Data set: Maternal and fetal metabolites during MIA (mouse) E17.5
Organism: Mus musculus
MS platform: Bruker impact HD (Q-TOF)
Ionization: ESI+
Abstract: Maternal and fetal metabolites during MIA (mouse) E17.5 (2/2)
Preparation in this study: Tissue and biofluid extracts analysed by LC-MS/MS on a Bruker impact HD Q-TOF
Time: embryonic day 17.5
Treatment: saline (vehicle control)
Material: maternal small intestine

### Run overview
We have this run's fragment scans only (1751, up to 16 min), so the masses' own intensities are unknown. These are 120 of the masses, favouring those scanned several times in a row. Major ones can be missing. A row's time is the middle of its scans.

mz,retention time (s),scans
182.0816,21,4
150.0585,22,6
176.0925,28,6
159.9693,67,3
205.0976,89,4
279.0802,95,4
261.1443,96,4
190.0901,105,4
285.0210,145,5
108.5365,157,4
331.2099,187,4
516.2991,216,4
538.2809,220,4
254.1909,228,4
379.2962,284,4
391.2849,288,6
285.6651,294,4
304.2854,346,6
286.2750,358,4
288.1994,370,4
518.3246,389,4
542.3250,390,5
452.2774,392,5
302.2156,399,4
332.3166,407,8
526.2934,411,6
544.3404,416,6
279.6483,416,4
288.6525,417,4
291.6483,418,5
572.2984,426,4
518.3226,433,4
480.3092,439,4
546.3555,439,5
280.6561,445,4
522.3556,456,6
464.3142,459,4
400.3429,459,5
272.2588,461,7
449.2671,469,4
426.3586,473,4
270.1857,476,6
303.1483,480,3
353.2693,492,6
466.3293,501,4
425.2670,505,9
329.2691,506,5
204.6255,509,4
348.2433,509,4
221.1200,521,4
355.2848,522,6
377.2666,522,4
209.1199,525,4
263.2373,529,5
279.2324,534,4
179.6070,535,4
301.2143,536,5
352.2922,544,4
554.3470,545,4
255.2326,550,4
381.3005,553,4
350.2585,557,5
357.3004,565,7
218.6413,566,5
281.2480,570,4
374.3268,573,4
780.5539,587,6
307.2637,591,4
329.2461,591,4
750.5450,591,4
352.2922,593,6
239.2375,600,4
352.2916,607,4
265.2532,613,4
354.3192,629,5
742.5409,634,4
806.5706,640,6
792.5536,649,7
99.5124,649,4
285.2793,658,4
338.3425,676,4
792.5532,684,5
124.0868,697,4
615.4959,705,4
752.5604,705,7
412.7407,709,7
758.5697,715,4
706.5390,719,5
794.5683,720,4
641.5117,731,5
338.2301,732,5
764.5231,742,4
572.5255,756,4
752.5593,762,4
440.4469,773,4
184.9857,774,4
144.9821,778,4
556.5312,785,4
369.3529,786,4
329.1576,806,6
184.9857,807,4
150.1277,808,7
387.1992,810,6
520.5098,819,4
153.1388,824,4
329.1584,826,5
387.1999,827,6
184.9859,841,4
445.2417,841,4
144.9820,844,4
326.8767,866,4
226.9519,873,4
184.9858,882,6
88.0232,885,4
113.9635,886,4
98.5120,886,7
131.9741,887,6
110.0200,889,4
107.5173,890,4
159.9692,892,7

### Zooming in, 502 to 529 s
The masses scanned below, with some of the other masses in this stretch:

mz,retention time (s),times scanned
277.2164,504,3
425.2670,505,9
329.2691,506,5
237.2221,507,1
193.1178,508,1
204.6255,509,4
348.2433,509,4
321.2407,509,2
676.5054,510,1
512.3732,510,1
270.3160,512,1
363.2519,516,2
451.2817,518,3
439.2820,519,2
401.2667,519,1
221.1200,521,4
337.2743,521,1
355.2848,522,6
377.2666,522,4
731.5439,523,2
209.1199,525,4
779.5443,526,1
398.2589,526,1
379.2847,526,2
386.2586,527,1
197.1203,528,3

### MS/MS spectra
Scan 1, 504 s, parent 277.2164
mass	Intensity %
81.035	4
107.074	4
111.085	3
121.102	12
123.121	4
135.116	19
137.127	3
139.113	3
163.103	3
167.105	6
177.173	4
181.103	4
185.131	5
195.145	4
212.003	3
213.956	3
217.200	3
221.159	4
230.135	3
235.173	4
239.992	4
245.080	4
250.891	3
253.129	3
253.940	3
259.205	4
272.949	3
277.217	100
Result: Ion formula C18H29O2+; adduct and structure open.

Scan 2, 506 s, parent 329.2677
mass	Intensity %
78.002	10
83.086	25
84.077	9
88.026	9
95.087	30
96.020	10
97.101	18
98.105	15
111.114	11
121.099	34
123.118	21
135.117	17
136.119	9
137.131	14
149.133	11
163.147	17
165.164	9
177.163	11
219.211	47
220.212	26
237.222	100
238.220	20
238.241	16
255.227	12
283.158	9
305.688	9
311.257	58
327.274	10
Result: Likely the lipid MG 16:1 (C19H36O4, [M+H]+). Confidence 0.73.
Assigned peaks:
  83.086 C6H11+
  95.087 C7H11+
  96.020 C5H4O2+•
  97.101 C7H13+
  135.117 C10H15+
  149.133 C11H17+
  163.147 C12H19+
  165.164 C12H21+
  177.163 C13H21+
  219.211 C16H27+
  237.222 C16H29O+

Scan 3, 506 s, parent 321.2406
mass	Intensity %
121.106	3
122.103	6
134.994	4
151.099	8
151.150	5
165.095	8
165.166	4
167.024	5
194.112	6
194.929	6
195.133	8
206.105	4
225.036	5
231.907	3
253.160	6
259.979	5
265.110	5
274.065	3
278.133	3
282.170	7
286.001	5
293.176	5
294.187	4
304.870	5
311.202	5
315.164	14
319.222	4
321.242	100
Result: Ion formula C18H34NaO3+; adduct and structure open. Another ion of the same compound would help confirm this.

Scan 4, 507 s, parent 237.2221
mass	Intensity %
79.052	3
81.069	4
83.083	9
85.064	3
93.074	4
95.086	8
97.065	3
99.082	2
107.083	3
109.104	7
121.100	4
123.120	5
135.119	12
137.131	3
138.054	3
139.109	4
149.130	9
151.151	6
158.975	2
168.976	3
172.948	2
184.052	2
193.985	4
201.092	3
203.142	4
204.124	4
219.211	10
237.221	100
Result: Ion formula C16H29O+; adduct and structure open.

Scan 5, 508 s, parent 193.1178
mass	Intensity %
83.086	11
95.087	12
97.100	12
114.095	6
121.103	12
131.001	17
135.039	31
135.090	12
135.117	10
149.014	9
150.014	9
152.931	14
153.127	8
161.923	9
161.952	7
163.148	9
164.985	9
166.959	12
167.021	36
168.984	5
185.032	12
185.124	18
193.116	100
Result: No confident formula. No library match.

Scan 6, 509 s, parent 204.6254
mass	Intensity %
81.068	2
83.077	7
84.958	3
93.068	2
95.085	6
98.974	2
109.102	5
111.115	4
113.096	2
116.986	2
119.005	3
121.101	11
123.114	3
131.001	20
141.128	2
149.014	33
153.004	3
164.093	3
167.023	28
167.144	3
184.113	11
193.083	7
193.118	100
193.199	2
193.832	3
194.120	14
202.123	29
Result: No confident formula. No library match.

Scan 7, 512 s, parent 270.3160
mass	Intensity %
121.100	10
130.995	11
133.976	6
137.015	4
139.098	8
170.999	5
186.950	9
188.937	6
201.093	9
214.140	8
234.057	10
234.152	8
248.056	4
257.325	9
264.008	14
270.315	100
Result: Best ion formula, uncertain: C18H40N+.

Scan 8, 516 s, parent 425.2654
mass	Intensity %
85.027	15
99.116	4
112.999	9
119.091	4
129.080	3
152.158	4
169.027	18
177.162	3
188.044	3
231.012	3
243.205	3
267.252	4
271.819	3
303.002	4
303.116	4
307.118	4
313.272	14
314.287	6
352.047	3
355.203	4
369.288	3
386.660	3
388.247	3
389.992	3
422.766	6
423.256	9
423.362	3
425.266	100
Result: Best ion formula, uncertain: C25H38NaO4+. Another ion of the same compound would help confirm this.

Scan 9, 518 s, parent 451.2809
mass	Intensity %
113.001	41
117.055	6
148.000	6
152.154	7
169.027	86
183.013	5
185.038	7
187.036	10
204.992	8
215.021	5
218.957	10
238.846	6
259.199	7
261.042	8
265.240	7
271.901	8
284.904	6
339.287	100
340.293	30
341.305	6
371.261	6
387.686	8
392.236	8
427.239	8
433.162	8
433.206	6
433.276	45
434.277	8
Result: Best ion formula, uncertain: C22H44O7P+. A better scan would help confirm this.

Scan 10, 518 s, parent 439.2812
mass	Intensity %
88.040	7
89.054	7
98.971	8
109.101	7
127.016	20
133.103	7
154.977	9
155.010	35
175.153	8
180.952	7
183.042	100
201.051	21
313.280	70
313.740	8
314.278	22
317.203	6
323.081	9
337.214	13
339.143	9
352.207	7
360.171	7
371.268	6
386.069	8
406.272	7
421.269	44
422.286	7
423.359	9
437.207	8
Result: [M+H]+ of C21H43O7P; a weak lead is CCCCCCCCCCCCCCCC(=O)OCC(O)COP(=O)(O)OCC or something close to it. Confidence 0.50. Class: Glycerophospholipids. A better scan would help confirm this.
Assigned peaks:
  109.101 C8H13+
  127.016 C2H8O4P+
  155.010 C3H8O5P+
  183.042 C5H12O5P+
  337.214 C16H34O5P+

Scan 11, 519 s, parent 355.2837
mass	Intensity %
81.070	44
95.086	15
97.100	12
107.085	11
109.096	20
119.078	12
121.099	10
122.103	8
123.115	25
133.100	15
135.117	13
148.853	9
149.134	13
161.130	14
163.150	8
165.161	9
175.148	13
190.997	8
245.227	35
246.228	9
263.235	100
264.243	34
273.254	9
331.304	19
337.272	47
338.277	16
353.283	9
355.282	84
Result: By mass alone: 135.117 C10H15+, 107.085 C8H11+, 81.070 C6H9+. No confident formula. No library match.

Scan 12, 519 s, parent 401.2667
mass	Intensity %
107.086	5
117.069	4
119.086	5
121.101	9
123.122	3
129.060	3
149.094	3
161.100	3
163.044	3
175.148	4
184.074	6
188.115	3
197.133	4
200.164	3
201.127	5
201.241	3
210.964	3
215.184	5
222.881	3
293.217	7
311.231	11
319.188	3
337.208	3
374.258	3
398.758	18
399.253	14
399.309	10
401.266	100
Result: By mass alone: 121.101 C9H13+, 119.086 C9H11+, 107.086 C8H11+. No confident formula. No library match.

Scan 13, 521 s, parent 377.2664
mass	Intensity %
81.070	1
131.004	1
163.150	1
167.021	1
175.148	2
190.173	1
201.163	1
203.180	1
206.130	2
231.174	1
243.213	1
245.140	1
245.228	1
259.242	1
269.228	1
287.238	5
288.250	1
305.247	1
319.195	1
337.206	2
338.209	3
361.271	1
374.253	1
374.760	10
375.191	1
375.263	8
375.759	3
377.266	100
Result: Ion formula C21H38NaO4+; adduct and structure open. Another ion of the same compound would help confirm this.

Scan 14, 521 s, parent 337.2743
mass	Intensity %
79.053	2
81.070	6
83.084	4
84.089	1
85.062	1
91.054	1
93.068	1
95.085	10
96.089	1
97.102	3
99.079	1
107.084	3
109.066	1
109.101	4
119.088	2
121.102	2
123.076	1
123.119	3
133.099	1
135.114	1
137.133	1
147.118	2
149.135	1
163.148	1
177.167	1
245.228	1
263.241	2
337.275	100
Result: Ion formula C21H37O3+; adduct and structure open. A better scan would help confirm this. Confidence 0.95.
Structure candidates for C21H36O3 [M+H]+, most likely first:
  oxiran-2-ylmethyl (9Z,12Z)-octadeca-9,12-dienoate, CCCCCC=CCC=CCCCCCCCC(=O)OCC1CO1 8%
  C=CC(O)CCC1C(C)(OC(C)=O)CCC2C(C)(C)CCCC21C 6%
  not listed 86%
Assigned peaks:
  81.070 C6H9+
  91.054 C7H7+
  95.085 C7H11+
  109.101 C8H13+
  121.102 C9H13+
  137.133 C10H17+
  163.148 C12H19+
  337.275 C21H37O3+ (precursor)

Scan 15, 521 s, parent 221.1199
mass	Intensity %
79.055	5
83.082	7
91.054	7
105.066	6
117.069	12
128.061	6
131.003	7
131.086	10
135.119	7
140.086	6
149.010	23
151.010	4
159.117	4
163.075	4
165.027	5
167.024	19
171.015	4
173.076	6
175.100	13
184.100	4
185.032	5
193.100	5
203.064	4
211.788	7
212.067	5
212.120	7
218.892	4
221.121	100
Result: Precursor loses C3H2O3 to 135.119. No confident formula. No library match.

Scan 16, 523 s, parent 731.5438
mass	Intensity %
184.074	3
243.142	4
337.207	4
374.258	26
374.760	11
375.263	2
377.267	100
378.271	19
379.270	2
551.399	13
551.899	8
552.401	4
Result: Likely the lipid MG 18:2 (C21H38O4, [2M+Na]+). Another ion of the same compound would help confirm this. Confidence 0.90.
Assigned peaks:
  377.267 C21H38NaO4+

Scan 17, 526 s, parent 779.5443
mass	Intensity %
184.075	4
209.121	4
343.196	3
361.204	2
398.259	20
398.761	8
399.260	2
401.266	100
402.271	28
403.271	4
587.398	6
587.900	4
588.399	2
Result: A weak lead: MG 20:4, C23H38O4, [2M+Na]+. Another ion of the same compound would help confirm this. Confidence 0.53.
Assigned peaks:
  401.266 C23H38NaO4+

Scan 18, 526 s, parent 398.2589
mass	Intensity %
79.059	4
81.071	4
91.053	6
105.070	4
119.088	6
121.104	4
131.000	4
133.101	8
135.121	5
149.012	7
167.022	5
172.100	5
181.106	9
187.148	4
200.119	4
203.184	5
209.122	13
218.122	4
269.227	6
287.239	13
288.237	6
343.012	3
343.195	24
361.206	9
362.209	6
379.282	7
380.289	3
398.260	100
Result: By mass alone: 105.070 C8H9+. No confident formula. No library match.

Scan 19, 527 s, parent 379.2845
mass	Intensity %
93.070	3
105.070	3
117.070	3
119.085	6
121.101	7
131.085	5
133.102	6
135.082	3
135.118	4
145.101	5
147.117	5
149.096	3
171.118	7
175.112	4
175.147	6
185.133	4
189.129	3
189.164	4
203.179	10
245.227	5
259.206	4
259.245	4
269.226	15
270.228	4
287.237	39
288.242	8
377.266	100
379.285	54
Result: Appears at about the same time as scan 17, and together they fit one molecule, C23H38O4, as [2M+Na]+ there and [M+H]+ here. The ion is then C23H39O4+.

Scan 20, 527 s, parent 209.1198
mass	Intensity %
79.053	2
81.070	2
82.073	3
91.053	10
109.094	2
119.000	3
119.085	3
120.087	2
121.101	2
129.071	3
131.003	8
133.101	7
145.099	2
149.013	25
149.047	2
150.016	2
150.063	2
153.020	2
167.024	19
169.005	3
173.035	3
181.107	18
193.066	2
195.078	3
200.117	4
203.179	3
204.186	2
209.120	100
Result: No confident formula. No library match.

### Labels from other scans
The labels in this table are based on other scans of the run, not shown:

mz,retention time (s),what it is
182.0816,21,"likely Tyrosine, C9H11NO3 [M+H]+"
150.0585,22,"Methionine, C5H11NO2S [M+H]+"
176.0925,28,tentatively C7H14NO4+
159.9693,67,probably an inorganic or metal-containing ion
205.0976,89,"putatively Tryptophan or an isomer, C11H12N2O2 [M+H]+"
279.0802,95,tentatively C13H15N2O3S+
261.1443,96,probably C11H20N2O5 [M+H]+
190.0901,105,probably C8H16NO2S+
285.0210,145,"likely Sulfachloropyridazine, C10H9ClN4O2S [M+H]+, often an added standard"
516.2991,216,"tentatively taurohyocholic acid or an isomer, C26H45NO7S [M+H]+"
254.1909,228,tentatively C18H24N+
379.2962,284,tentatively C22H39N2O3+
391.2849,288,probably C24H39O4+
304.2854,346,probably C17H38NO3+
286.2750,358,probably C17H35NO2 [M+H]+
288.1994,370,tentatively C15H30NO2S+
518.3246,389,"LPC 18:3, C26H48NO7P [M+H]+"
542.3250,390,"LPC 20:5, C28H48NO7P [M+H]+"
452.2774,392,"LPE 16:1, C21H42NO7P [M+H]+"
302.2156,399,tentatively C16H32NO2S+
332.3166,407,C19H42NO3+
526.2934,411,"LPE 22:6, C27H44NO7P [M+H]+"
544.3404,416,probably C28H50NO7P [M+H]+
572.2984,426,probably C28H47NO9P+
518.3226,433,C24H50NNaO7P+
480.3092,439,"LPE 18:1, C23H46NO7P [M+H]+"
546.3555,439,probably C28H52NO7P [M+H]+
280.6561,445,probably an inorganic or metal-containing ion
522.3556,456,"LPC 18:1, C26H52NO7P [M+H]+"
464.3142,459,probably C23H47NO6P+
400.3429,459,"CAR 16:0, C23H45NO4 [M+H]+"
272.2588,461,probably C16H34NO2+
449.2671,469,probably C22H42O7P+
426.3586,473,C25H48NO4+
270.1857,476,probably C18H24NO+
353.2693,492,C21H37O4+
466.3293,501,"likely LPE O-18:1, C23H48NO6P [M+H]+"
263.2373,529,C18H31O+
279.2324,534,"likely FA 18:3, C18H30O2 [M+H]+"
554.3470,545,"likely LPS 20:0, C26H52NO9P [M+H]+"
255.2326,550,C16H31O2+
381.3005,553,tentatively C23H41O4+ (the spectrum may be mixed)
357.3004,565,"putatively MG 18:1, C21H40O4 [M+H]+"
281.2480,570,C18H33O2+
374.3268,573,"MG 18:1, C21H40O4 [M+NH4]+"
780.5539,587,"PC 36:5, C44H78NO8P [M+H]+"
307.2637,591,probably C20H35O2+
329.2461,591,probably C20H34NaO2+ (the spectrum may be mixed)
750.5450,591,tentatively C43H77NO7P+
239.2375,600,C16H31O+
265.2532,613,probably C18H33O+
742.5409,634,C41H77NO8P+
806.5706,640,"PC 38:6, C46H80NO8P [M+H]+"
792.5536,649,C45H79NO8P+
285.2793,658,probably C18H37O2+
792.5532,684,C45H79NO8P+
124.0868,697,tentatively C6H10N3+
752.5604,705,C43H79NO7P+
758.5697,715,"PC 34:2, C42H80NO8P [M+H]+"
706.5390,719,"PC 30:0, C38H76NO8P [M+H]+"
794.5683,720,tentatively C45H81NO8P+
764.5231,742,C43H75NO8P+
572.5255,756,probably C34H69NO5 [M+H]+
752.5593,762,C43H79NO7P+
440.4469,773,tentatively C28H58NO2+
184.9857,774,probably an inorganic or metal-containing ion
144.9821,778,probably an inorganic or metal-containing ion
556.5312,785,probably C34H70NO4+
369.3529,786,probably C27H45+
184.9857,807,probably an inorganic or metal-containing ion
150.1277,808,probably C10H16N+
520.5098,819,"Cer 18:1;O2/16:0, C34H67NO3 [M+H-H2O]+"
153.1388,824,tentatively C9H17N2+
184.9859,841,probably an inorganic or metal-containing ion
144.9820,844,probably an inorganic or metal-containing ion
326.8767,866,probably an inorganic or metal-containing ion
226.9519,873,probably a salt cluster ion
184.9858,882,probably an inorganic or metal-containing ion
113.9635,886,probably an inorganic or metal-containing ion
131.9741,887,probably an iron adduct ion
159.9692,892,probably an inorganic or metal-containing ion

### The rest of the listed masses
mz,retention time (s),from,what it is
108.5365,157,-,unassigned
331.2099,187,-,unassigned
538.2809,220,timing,probably [M+Na]+ of the molecule that gives 516.2991 (tentatively taurohyocholic acid or an isomer)
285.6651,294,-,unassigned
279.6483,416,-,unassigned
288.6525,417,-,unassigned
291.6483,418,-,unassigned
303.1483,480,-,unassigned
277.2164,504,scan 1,probably C18H29O2+
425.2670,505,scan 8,tentatively C25H38NaO4+
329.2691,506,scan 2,"likely MG 16:1, C19H36O4 [M+H]+"
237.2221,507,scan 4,probably C16H29O+
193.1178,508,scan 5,unassigned
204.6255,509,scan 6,unassigned
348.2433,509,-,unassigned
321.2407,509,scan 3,probably C18H34NaO3+
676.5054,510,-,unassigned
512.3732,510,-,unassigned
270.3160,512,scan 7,tentatively C18H40N+
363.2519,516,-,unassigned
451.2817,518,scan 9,tentatively C22H44O7P+
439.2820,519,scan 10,"tentatively CCCCCCCCCCCCCCCC(=O)OCC(O)COP(=O)(O)OCC or an isomer, C21H43O7P [M+H]+"
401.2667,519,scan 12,unassigned
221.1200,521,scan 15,unassigned
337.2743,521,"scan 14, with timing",probably [M+H-H2O]+ of the molecule that gives 731.5439 (likely MG 18:2)
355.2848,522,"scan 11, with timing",probably [M+H]+ of the molecule that gives 731.5439 (likely MG 18:2)
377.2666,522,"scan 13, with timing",probably [M+Na]+ of the molecule that gives 731.5439 (likely MG 18:2)
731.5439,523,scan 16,"likely MG 18:2, C21H38O4 [2M+Na]+"
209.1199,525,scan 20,unassigned
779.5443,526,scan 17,"tentatively MG 20:4, C23H38O4 [2M+Na]+"
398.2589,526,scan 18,unassigned
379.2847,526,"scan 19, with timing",probably [M+H]+ of the molecule that gives 779.5443 (tentatively MG 20:4)
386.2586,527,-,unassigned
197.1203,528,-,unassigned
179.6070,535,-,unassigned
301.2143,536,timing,probably [M+Na]+ of the molecule that gives 279.2324 (likely FA 18:3)
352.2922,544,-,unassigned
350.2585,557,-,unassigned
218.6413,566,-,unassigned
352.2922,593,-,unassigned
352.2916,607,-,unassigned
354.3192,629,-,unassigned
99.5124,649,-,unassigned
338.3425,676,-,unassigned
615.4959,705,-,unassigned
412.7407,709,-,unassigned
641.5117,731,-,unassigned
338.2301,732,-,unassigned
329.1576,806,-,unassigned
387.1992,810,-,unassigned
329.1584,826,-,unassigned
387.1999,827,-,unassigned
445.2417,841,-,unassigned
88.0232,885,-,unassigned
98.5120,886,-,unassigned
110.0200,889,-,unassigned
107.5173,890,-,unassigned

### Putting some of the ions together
- At 216 s, 2 masses probably come from one molecule, tentatively taurohyocholic acid or an isomer (C26H45NO7S): 516.2991 [M+H]+ and 538.2809 [M+Na]+.
- At 523 s, 4 masses probably come from one molecule, likely MG 18:2 (C21H38O4): 731.5439 [2M+Na]+, 355.2848 [M+H]+, 377.2666 [M+Na]+ and 337.2743 [M+H-H2O]+.
- At 526 s, 2 masses probably come from one molecule, tentatively MG 20:4 (C23H38O4): 779.5443 [2M+Na]+ and 379.2847 [M+H]+.
- At 534 s, 2 masses probably come from one molecule, likely FA 18:3 (C18H30O2): 279.2324 [M+H]+ and 301.2143 [M+Na]+.